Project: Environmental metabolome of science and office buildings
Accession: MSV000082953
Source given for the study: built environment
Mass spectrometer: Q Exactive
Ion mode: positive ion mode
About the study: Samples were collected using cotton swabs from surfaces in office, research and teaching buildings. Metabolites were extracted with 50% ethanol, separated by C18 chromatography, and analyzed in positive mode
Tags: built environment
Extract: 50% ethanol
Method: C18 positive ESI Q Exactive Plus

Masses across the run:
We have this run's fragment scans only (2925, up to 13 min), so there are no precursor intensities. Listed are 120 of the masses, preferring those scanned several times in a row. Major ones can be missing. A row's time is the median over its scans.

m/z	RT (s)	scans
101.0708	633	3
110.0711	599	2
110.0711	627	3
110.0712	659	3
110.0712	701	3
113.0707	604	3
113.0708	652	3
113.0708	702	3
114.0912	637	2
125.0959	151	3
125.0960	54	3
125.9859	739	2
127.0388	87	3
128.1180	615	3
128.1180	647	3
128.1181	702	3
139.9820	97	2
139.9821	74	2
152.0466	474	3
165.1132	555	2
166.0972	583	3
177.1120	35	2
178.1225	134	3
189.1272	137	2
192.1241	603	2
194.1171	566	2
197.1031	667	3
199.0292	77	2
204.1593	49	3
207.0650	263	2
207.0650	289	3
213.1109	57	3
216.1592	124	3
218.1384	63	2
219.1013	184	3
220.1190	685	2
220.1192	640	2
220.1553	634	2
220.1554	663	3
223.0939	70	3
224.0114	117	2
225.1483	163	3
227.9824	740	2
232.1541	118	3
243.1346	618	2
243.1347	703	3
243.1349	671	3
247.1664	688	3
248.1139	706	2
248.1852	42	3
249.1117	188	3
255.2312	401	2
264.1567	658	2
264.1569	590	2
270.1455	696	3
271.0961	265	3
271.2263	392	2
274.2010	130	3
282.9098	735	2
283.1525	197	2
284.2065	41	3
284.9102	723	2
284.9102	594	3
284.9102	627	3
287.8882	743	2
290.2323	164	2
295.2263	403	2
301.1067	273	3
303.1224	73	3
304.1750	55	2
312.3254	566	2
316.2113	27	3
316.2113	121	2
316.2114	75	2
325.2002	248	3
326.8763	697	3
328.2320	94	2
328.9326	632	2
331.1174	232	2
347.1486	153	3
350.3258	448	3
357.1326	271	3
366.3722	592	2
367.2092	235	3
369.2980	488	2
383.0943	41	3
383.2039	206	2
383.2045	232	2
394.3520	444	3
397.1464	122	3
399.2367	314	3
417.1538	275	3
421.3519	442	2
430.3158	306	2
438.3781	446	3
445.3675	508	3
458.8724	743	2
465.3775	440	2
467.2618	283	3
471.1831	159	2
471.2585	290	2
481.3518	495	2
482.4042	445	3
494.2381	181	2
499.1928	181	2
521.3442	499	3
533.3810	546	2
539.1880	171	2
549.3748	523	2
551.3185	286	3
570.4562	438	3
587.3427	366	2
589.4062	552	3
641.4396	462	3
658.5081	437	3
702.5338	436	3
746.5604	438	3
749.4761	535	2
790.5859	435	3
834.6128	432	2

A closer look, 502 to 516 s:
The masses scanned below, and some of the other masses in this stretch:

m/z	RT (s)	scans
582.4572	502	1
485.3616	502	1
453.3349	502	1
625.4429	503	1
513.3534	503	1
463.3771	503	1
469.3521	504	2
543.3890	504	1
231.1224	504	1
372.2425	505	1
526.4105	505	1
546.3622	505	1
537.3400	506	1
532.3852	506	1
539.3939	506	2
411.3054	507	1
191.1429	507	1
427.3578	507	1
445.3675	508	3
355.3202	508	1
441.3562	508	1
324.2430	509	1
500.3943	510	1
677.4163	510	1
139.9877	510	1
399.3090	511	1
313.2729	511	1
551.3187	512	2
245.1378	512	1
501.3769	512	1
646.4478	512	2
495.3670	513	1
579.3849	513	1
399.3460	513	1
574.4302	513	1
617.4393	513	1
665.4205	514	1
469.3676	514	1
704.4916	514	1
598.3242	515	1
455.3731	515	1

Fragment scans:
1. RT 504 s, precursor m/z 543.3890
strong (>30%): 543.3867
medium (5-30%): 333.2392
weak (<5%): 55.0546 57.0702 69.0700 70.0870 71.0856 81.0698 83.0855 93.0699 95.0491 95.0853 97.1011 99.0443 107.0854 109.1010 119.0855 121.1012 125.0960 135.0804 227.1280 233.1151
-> Small ions: 135.0804 C9H11O+, 119.0855 C9H11+, 109.1010 C8H13+, 107.0854 C8H11+, 99.0443 C5H7O2+, 97.1011 C7H13+, 95.0853 C7H11+, 95.0491 C6H7O+, 93.0699 C7H9+, 83.0855 C6H11+, 81.0698 C6H9+, 71.0856 C5H11+, 69.0700 C5H9+, 57.0702 C4H9+, 55.0546 C4H7+.

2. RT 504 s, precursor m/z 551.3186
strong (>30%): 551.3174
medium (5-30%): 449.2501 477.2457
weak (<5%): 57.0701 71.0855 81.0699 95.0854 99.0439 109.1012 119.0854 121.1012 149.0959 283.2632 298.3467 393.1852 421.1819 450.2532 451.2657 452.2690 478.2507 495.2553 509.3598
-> Tentative composition C28H48NaO9+. Confidence 0.64.
Annotated peaks: m/z 57.0701 C4H9+; m/z 71.0855 C5H11+; m/z 81.0699 C6H9+; m/z 95.0854 C7H11+; m/z 99.0439 C5H7O2+; m/z 109.1012 C8H13+; m/z 119.0854 C9H11+; m/z 149.0959 C10H13O+; m/z 283.2632 C18H35O2+; m/z 421.1819 C20H30NaO8+; m/z 449.2501 C23H38NaO7+; m/z 451.2657 C23H40NaO7+; m/z 477.2457 C24H38NaO8+ (C4H10O lost); m/z 495.2553 C24H40NaO9+ (C4H8 lost); m/z 551.3174 C28H48NaO9+ (precursor)

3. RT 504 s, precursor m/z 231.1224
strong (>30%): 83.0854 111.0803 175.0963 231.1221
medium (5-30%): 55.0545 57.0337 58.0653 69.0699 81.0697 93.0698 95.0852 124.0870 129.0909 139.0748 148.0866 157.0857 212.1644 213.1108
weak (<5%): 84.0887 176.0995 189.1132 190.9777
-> Composition C11H19O5+; not identified further. Confidence 1.00.
Annotated peaks: m/z 55.0545 C4H7+; m/z 57.0337 C3H5O+; m/z 69.0699 C5H9+; m/z 81.0697 C6H9+; m/z 83.0854 C6H11+; m/z 93.0698 C7H9+; m/z 95.0852 C7H11+; m/z 111.0803 C7H11O+; m/z 129.0909 C7H13O2+; m/z 139.0748 C8H11O2+ (C3H8O3 lost); m/z 157.0857 C8H13O3+ (C3H6O2 lost); m/z 175.0963 C8H15O4+ (C3H4O lost); m/z 231.1221 C11H19O5+ (precursor)

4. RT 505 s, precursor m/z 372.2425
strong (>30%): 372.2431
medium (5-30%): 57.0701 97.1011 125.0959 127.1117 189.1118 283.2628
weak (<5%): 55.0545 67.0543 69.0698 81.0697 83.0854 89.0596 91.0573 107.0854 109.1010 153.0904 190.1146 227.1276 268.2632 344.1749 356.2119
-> Small ions: 127.1117 C8H15O+, 109.1010 C8H13+, 107.0854 C8H11+, 97.1011 C7H13+, 89.0596 C4H9O2+, 83.0854 C6H11+, 81.0697 C6H9+, 69.0698 C5H9+, 67.0543 C5H7+, 57.0701 C4H9+, 55.0545 C4H7+.

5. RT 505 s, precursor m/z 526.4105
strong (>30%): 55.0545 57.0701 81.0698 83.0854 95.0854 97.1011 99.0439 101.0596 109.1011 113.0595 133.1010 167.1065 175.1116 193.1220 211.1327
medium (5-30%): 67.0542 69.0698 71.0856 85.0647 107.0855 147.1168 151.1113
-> Likely formula C30H52O6 ([M+NH4]+, ion C30H56NO6+). Confidence 0.90.
Annotated peaks: m/z 55.0545 C4H7+; m/z 57.0701 C4H9+; m/z 67.0542 C5H7+; m/z 69.0698 C5H9+; m/z 71.0856 C5H11+; m/z 81.0698 C6H9+; m/z 83.0854 C6H11+; m/z 85.0647 C5H9O+; m/z 95.0854 C7H11+; m/z 97.1011 C7H13+; m/z 99.0439 C5H7O2+; m/z 101.0596 C5H9O2+; m/z 107.0855 C8H11+; m/z 109.1011 C8H13+; m/z 113.0595 C6H9O2+; m/z 133.1010 C10H13+; m/z 147.1168 C11H15+; m/z 151.1113 C10H15O+; m/z 167.1065 C10H15O2+; m/z 175.1116 C12H15O+; m/z 193.1220 C12H17O2+; m/z 211.1327 C12H19O3+

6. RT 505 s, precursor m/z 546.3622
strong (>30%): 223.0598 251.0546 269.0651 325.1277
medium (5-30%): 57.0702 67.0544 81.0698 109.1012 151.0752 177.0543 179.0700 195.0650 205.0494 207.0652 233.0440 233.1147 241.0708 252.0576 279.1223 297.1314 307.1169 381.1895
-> Likely formula C28H48O9 ([M+NH4]+, ion C28H52NO9+). Confidence 0.86.
Annotated peaks: m/z 57.0702 C4H9+; m/z 67.0544 C5H7+; m/z 81.0698 C6H9+; m/z 109.1012 C8H13+; m/z 151.0752 C9H11O2+; m/z 177.0543 C10H9O3+; m/z 179.0700 C10H11O3+; m/z 195.0650 C10H11O4+; m/z 205.0494 C11H9O4+; m/z 207.0652 C11H11O4+; m/z 223.0598 C11H11O5+; m/z 233.0440 C12H9O5+; m/z 241.0708 C11H13O6+; m/z 251.0546 C12H11O6+; m/z 269.0651 C12H13O7+; m/z 279.1223 C15H19O5+

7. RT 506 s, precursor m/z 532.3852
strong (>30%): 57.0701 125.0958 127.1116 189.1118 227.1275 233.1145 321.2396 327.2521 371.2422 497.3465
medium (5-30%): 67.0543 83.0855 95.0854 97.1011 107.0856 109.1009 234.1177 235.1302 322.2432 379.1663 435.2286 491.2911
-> Tentative composition C28H54NO8+.
Annotated peaks: m/z 57.0701 C4H9+; m/z 67.0543 C5H7+; m/z 83.0855 C6H11+; m/z 95.0854 C7H11+; m/z 97.1011 C7H13+; m/z 107.0856 C8H11+; m/z 109.1009 C8H13+; m/z 127.1116 C8H15O+; m/z 189.1118 C9H17O4+; m/z 227.1275 C12H19O4+; m/z 327.2521 C19H35O4+; m/z 371.2422 C20H35O6+; m/z 497.3465 C28H49O7+ (H2O + NH3 lost)

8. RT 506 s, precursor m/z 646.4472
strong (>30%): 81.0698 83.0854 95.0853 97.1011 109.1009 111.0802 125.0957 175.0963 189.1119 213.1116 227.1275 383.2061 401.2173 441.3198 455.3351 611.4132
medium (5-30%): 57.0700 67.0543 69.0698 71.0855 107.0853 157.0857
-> Small ions: 157.0857 C8H13O3+, 111.0802 C7H11O+, 109.1009 C8H13+, 107.0853 C8H11+, 97.1011 C7H13+, 95.0853 C7H11+, 83.0854 C6H11+, 81.0698 C6H9+, 71.0855 C5H11+, 69.0698 C5H9+, 67.0543 C5H7+, 57.0700 C4H9+.

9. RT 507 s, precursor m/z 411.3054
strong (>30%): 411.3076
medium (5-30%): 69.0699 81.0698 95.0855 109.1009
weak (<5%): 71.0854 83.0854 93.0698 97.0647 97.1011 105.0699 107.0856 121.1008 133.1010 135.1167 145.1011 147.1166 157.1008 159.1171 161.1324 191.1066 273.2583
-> Candidate ion formulas, none certain: C19H43N2O7+, score 0.08. Small ions: 161.1324 C12H17+, 159.1171 C12H15+, 157.1008 C12H13+, 147.1166 C11H15+, 145.1011 C11H13+, 135.1167 C10H15+, 133.1010 C10H13+, 109.1009 C8H13+, 107.0856 C8H11+, 105.0699 C8H9+, 97.1011 C7H13+, 97.0647 C6H9O+, 95.0855 C7H11+, 93.0698 C7H9+, 83.0854 C6H11+, 81.0698 C6H9+, 71.0854 C5H11+, 69.0699 C5H9+.

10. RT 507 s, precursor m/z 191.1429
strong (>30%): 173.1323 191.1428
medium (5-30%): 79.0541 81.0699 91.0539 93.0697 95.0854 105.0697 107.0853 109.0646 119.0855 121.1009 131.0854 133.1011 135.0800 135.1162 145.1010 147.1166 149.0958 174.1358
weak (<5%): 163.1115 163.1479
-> Composition C13H19O+; not identified further. Confidence 1.00.
Annotated peaks: m/z 79.0541 C6H7+; m/z 81.0699 C6H9+; m/z 91.0539 C7H7+; m/z 93.0697 C7H9+ (C6H10O lost); m/z 95.0854 C7H11+ (C6H8O lost); m/z 105.0697 C8H9+ (C5H10O lost); m/z 107.0853 C8H11+ (C5H8O lost); m/z 109.0646 C7H9O+ (C6H10 lost); m/z 119.0855 C9H11+ (C4H8O lost); m/z 131.0854 C10H11+ (C3H8O lost); m/z 133.1011 C10H13+ (C3H6O lost); m/z 135.0800 C9H11O+ (C4H8 lost); m/z 135.1162 C10H15+ (C3H4O lost); m/z 145.1010 C11H13+ (C2H6O lost); m/z 147.1166 C11H15+ (C2H4O lost); m/z 149.0958 C10H13O+ (C3H6 lost); m/z 163.1115 C11H15O+ (C2H4 lost); m/z 163.1479 C12H19+ (CO lost); m/z 173.1323 C13H17+ (H2O lost); m/z 191.1428 C13H19O+ (precursor)

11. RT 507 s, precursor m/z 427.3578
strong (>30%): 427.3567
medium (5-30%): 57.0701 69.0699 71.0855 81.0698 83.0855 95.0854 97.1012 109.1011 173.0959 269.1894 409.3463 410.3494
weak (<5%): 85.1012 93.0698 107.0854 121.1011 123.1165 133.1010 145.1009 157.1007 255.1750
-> Composition C29H47O2+; not identified further. Confidence 0.94. Likely class: Steroids and steroid derivatives. A better scan would help confirm this.
Annotated peaks: m/z 57.0701 C4H9+; m/z 69.0699 C5H9+; m/z 71.0855 C5H11+; m/z 81.0698 C6H9+; m/z 83.0855 C6H11+; m/z 85.1012 C6H13+; m/z 93.0698 C7H9+; m/z 95.0854 C7H11+; m/z 97.1012 C7H13+; m/z 107.0854 C8H11+; m/z 109.1011 C8H13+; m/z 123.1165 C9H15+; m/z 133.1010 C10H13+; m/z 145.1009 C11H13+; m/z 157.1007 C12H13+; m/z 173.0959 C12H13O+; m/z 255.1750 C18H23O+; m/z 269.1894 C19H25O+; m/z 409.3463 C29H45O+ (H2O lost); m/z 427.3567 C29H47O2+ (precursor)

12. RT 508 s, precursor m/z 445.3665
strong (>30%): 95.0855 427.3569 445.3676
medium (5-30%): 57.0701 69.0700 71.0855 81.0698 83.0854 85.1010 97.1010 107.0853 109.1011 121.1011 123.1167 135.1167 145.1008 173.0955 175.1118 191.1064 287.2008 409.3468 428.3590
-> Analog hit: cholestan-6-oxo-3,5-diol (LMST01010126) | CC(C)CCCC(C)C1CCC2C3CC(=O)C4(O)CC(O)CCC4(C)C3CCC12C | [M+H-H2O]+ | delta +44.0262 | +C2H4O. (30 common, 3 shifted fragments) That gives C29H49O3+. The formula is firmer than the structure.
Annotated peaks: m/z 57.0701 C4H9+; m/z 69.0700 C5H9+; m/z 71.0855 C5H11+; m/z 81.0698 C6H9+; m/z 83.0854 C6H11+; m/z 95.0855 C7H11+; m/z 97.1010 C7H13+; m/z 107.0853 C8H11+; m/z 109.1011 C8H13+; m/z 123.1167 C9H15+; m/z 135.1167 C10H15+; m/z 145.1008 C11H13+; m/z 175.1118 C12H15O+; m/z 409.3468 C29H45O+ (2 H2O lost); m/z 427.3569 C29H47O2+ (H2O lost); m/z 445.3676 C29H49O3+ (precursor)

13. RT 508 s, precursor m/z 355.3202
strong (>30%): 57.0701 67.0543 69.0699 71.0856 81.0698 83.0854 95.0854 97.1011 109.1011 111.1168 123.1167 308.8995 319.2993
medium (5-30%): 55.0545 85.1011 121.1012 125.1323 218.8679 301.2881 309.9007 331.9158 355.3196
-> Likely formula C22H42O3 ([M+H]+, ion C22H43O3+). Confidence 0.87.
Annotated peaks: m/z 55.0545 C4H7+; m/z 57.0701 C4H9+; m/z 67.0543 C5H7+; m/z 69.0699 C5H9+; m/z 71.0856 C5H11+; m/z 81.0698 C6H9+; m/z 83.0854 C6H11+; m/z 85.1011 C6H13+; m/z 95.0854 C7H11+; m/z 97.1011 C7H13+; m/z 109.1011 C8H13+; m/z 111.1168 C8H15+; m/z 123.1167 C9H15+; m/z 125.1323 C9H17+; m/z 301.2881 C22H37+ (3 H2O lost); m/z 319.2993 C22H39O+ (2 H2O lost); m/z 355.3196 C22H43O3+ (precursor)

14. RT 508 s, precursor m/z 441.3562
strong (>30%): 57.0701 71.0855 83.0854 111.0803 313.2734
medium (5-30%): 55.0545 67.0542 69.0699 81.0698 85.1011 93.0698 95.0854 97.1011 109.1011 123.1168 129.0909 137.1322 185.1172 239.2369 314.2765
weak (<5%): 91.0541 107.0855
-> Candidate ion formulas, none certain: C26H49O5+, score 0.86. Top candidate: [M+H]+ of C26H48O5. If C26H49O5+: assigned ions: 313.2734 C19H37O3+, 239.2369 C16H31O+, 185.1172 C10H17O3+, 137.1322 C10H17+, 129.0909 C7H13O2+, 123.1168 C9H15+, 111.0803 C7H11O+, 109.1011 C8H13+, 107.0855 C8H11+, 97.1011 C7H13+, 95.0854 C7H11+, 93.0698 C7H9+, 91.0541 C7H7+, 85.1011 C6H13+, 83.0854 C6H11+, 81.0698 C6H9+, 71.0855 C5H11+, 69.0699 C5H9+, 67.0542 C5H7+, 57.0701 C4H9+, 55.0545 C4H7+.

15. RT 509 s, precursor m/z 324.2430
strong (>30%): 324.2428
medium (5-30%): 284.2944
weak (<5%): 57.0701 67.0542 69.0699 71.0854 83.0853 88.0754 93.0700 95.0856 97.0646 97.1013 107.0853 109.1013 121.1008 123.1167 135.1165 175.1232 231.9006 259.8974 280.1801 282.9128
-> Tentative composition C21H30N3+.

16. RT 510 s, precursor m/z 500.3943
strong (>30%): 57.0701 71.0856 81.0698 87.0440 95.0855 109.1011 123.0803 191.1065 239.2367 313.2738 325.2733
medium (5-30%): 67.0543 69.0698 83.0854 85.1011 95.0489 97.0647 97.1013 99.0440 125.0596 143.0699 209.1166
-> Tentative composition C28H54NO6+. Confidence 0.59.
Annotated peaks: m/z 57.0701 C4H9+; m/z 67.0543 C5H7+; m/z 69.0698 C5H9+; m/z 71.0856 C5H11+; m/z 81.0698 C6H9+; m/z 83.0854 C6H11+; m/z 85.1011 C6H13+; m/z 87.0440 C4H7O2+; m/z 95.0489 C6H7O+; m/z 95.0855 C7H11+; m/z 97.0647 C6H9O+; m/z 97.1013 C7H13+; m/z 99.0440 C5H7O2+; m/z 109.1011 C8H13+; m/z 123.0803 C8H11O+; m/z 125.0596 C7H9O2+; m/z 143.0699 C7H11O3+; m/z 191.1065 C12H15O2+; m/z 209.1166 C12H17O3+; m/z 239.2367 C16H31O+; m/z 313.2738 C19H37O3+; m/z 325.2733 C20H37O3+

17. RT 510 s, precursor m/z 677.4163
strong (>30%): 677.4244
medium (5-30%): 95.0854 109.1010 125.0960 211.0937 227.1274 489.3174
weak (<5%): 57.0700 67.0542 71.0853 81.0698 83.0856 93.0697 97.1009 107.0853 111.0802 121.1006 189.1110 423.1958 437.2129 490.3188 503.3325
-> Small ions: 111.0802 C7H11O+, 109.1010 C8H13+, 107.0853 C8H11+, 97.1009 C7H13+, 95.0854 C7H11+, 93.0697 C7H9+, 83.0856 C6H11+, 81.0698 C6H9+, 71.0853 C5H11+, 67.0542 C5H7+, 57.0700 C4H9+.

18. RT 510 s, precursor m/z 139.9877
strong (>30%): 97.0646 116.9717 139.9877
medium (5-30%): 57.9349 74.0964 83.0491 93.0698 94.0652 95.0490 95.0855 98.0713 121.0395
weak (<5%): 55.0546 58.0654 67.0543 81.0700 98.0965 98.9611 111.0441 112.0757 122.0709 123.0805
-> Reads as inorganic or metal-containing ion. A better scan would help confirm this. Confidence 0.78.

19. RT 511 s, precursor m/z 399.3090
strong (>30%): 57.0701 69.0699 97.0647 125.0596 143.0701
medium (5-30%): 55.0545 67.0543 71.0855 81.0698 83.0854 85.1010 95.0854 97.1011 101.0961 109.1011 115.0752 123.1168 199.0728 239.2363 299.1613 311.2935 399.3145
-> Tentative composition C23H43O5+. Confidence 0.74.
Annotated peaks: m/z 55.0545 C4H7+; m/z 57.0701 C4H9+; m/z 67.0543 C5H7+; m/z 69.0699 C5H9+; m/z 71.0855 C5H11+; m/z 81.0698 C6H9+; m/z 83.0854 C6H11+; m/z 85.1010 C6H13+; m/z 95.0854 C7H11+; m/z 97.0647 C6H9O+; m/z 97.1011 C7H13+; m/z 101.0961 C6H13O+; m/z 109.1011 C8H13+; m/z 115.0752 C6H11O2+; m/z 123.1168 C9H15+; m/z 125.0596 C7H9O2+; m/z 143.0701 C7H11O3+; m/z 239.2363 C16H31O+; m/z 311.2935 C20H39O2+ (C3H4O3 lost); m/z 399.3145 C23H43O5+ (precursor)

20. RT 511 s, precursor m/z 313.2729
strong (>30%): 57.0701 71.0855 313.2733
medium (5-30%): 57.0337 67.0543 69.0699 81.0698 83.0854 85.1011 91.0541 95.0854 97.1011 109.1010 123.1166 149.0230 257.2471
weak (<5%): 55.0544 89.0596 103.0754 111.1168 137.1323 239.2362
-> Composition C19H37O3+; not identified further. Confidence 1.00. Likely class: Glycerolipids.
Annotated peaks: m/z 55.0544 C4H7+; m/z 57.0337 C3H5O+; m/z 57.0701 C4H9+; m/z 67.0543 C5H7+; m/z 69.0699 C5H9+; m/z 71.0855 C5H11+; m/z 81.0698 C6H9+; m/z 83.0854 C6H11+; m/z 85.1011 C6H13+; m/z 91.0541 C7H7+; m/z 95.0854 C7H11+; m/z 97.1011 C7H13+; m/z 103.0754 C5H11O2+; m/z 109.1010 C8H13+; m/z 111.1168 C8H15+; m/z 123.1166 C9H15+; m/z 137.1323 C10H17+; m/z 239.2362 C16H31O+ (C3H6O2 lost); m/z 257.2471 C16H33O2+ (C3H4O lost); m/z 313.2733 C19H37O3+ (precursor)

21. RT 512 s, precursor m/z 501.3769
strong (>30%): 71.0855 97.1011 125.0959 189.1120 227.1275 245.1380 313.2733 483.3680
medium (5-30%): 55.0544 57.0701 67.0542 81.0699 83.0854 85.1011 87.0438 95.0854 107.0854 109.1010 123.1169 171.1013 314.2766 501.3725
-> Tentative composition C28H53O7+.
Annotated peaks: m/z 55.0544 C4H7+; m/z 57.0701 C4H9+; m/z 67.0542 C5H7+; m/z 71.0855 C5H11+; m/z 81.0699 C6H9+; m/z 83.0854 C6H11+; m/z 85.1011 C6H13+; m/z 87.0438 C4H7O2+; m/z 95.0854 C7H11+; m/z 97.1011 C7H13+; m/z 107.0854 C8H11+; m/z 109.1010 C8H13+; m/z 123.1169 C9H15+; m/z 171.1013 C9H15O3+; m/z 189.1120 C9H17O4+; m/z 227.1275 C12H19O4+; m/z 245.1380 C12H21O5+; m/z 313.2733 C19H37O3+; m/z 483.3680 C28H51O6+ (H2O lost); m/z 501.3725 C28H53O7+ (precursor)

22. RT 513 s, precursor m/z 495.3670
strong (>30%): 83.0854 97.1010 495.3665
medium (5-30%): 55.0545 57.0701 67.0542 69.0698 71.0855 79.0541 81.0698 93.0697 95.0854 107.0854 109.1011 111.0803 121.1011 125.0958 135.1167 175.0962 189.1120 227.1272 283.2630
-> Tentative composition C29H51O6+. Confidence 0.62.
Annotated peaks: m/z 55.0545 C4H7+; m/z 57.0701 C4H9+; m/z 67.0542 C5H7+; m/z 69.0698 C5H9+; m/z 71.0855 C5H11+; m/z 79.0541 C6H7+; m/z 81.0698 C6H9+; m/z 83.0854 C6H11+; m/z 93.0697 C7H9+; m/z 95.0854 C7H11+; m/z 97.1010 C7H13+; m/z 107.0854 C8H11+; m/z 109.1011 C8H13+; m/z 111.0803 C7H11O+; m/z 135.1167 C10H15+; m/z 175.0962 C8H15O4+; m/z 189.1120 C9H17O4+; m/z 227.1272 C12H19O4+; m/z 283.2630 C18H35O2+; m/z 495.3665 C29H51O6+ (precursor)

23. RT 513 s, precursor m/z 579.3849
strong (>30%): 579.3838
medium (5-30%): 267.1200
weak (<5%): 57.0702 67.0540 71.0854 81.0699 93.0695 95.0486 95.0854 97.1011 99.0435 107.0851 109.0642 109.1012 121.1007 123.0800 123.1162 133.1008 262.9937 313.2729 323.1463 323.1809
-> Tentative composition C31H56NaO8+.
Annotated peaks: m/z 57.0702 C4H9+; m/z 67.0540 C5H7+; m/z 71.0854 C5H11+; m/z 81.0699 C6H9+; m/z 93.0695 C7H9+; m/z 95.0486 C6H7O+; m/z 95.0854 C7H11+; m/z 97.1011 C7H13+; m/z 99.0435 C5H7O2+; m/z 107.0851 C8H11+; m/z 109.0642 C7H9O+; m/z 109.1012 C8H13+; m/z 123.0800 C8H11O+; m/z 123.1162 C9H15+; m/z 133.1008 C10H13+; m/z 267.1200 C12H20NaO5+; m/z 313.2729 C19H37O3+; m/z 323.1463 C15H24NaO6+; m/z 579.3838 C31H56NaO8+ (precursor)

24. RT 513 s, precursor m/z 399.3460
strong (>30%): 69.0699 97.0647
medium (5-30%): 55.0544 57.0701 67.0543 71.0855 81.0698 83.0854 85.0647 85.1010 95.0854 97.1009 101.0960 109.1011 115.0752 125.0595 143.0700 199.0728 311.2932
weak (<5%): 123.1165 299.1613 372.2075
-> Likely formula C24H46O4 ([M+H]+, ion C24H47O4+). Confidence 0.85.
Annotated peaks: m/z 55.0544 C4H7+; m/z 57.0701 C4H9+; m/z 67.0543 C5H7+; m/z 69.0699 C5H9+; m/z 71.0855 C5H11+; m/z 81.0698 C6H9+; m/z 83.0854 C6H11+; m/z 85.0647 C5H9O+; m/z 85.1010 C6H13+; m/z 95.0854 C7H11+; m/z 97.0647 C6H9O+; m/z 97.1009 C7H13+; m/z 101.0960 C6H13O+; m/z 109.1011 C8H13+; m/z 115.0752 C6H11O2+; m/z 125.0595 C7H9O2+; m/z 143.0700 C7H11O3+; m/z 311.2932 C20H39O2+ (C4H8O2 lost)

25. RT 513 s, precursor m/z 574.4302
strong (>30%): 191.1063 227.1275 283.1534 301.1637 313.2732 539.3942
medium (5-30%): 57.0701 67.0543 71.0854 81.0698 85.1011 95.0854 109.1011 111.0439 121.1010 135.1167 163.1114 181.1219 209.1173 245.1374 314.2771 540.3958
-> Tentative composition C31H60NO8+.
Annotated peaks: m/z 57.0701 C4H9+; m/z 67.0543 C5H7+; m/z 71.0854 C5H11+; m/z 81.0698 C6H9+; m/z 85.1011 C6H13+; m/z 95.0854 C7H11+; m/z 109.1011 C8H13+; m/z 111.0439 C6H7O2+; m/z 135.1167 C10H15+; m/z 163.1114 C11H15O+; m/z 181.1219 C11H17O2+; m/z 191.1063 C12H15O2+; m/z 209.1173 C12H17O3+; m/z 227.1275 C12H19O4+; m/z 245.1374 C12H21O5+; m/z 283.1534 C15H23O5+; m/z 301.1637 C15H25O6+; m/z 313.2732 C19H37O3+; m/z 539.3942 C31H55O7+ (H2O + NH3 lost)

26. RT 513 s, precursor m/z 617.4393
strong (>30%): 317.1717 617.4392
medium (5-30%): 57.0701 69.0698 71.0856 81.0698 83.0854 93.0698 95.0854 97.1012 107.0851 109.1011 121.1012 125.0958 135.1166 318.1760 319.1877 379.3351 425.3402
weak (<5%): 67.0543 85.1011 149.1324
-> Small ions: 135.1166 C10H15+, 109.1011 C8H13+, 107.0851 C8H11+, 97.1012 C7H13+, 95.0854 C7H11+, 93.0698 C7H9+, 83.0854 C6H11+, 81.0698 C6H9+, 71.0856 C5H11+, 69.0698 C5H9+, 57.0701 C4H9+.

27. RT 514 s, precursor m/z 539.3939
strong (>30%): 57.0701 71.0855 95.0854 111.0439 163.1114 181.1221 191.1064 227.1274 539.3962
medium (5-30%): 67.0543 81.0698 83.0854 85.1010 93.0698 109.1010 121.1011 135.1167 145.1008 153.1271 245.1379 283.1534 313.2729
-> Composition C31H55O7+; not identified further. Confidence 0.93.
Annotated peaks: m/z 57.0701 C4H9+; m/z 67.0543 C5H7+; m/z 71.0855 C5H11+; m/z 81.0698 C6H9+; m/z 83.0854 C6H11+; m/z 85.1010 C6H13+; m/z 93.0698 C7H9+; m/z 95.0854 C7H11+; m/z 109.1010 C8H13+; m/z 111.0439 C6H7O2+; m/z 135.1167 C10H15+; m/z 145.1008 C11H13+; m/z 153.1271 C10H17O+; m/z 163.1114 C11H15O+; m/z 181.1221 C11H17O2+; m/z 191.1064 C12H15O2+; m/z 227.1274 C12H19O4+; m/z 245.1379 C12H21O5+; m/z 283.1534 C15H23O5+; m/z 313.2729 C19H37O3+; m/z 539.3962 C31H55O7+ (precursor)

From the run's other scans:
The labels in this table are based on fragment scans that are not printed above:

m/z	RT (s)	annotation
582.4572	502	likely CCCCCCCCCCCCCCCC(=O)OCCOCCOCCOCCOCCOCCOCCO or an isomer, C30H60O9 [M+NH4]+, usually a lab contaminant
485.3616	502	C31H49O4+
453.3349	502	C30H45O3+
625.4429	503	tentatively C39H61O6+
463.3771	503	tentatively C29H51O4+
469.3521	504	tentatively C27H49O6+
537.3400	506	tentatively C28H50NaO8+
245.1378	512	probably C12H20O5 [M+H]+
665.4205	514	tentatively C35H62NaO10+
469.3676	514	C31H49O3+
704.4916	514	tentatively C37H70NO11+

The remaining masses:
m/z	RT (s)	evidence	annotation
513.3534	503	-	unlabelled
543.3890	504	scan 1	unlabelled
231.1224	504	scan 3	C11H19O5+
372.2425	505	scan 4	unlabelled
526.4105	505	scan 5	probably C30H52O6 [M+NH4]+
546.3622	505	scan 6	probably C28H48O9 [M+NH4]+
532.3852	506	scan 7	tentatively C28H54NO8+
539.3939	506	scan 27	C31H55O7+
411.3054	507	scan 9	unlabelled
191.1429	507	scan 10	C13H19O+
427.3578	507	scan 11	probably C29H47O2+
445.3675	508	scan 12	C29H49O3+
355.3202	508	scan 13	probably C22H42O3 [M+H]+
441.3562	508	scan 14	unlabelled
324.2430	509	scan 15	tentatively C21H30N3+
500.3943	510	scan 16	tentatively C28H54NO6+
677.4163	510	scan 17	unlabelled
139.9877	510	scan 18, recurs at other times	probably an inorganic or metal-containing ion (perhaps background, or a peak's tail)
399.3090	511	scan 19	tentatively C23H43O5+
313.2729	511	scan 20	C19H37O3+
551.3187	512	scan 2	tentatively C28H48NaO9+
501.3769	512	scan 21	tentatively C28H53O7+
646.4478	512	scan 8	unlabelled
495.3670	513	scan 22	tentatively C29H51O6+
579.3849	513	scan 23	tentatively C31H56NaO8+
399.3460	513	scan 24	probably C24H46O4 [M+H]+
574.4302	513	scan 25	tentatively C31H60NO8+
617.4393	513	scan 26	unlabelled
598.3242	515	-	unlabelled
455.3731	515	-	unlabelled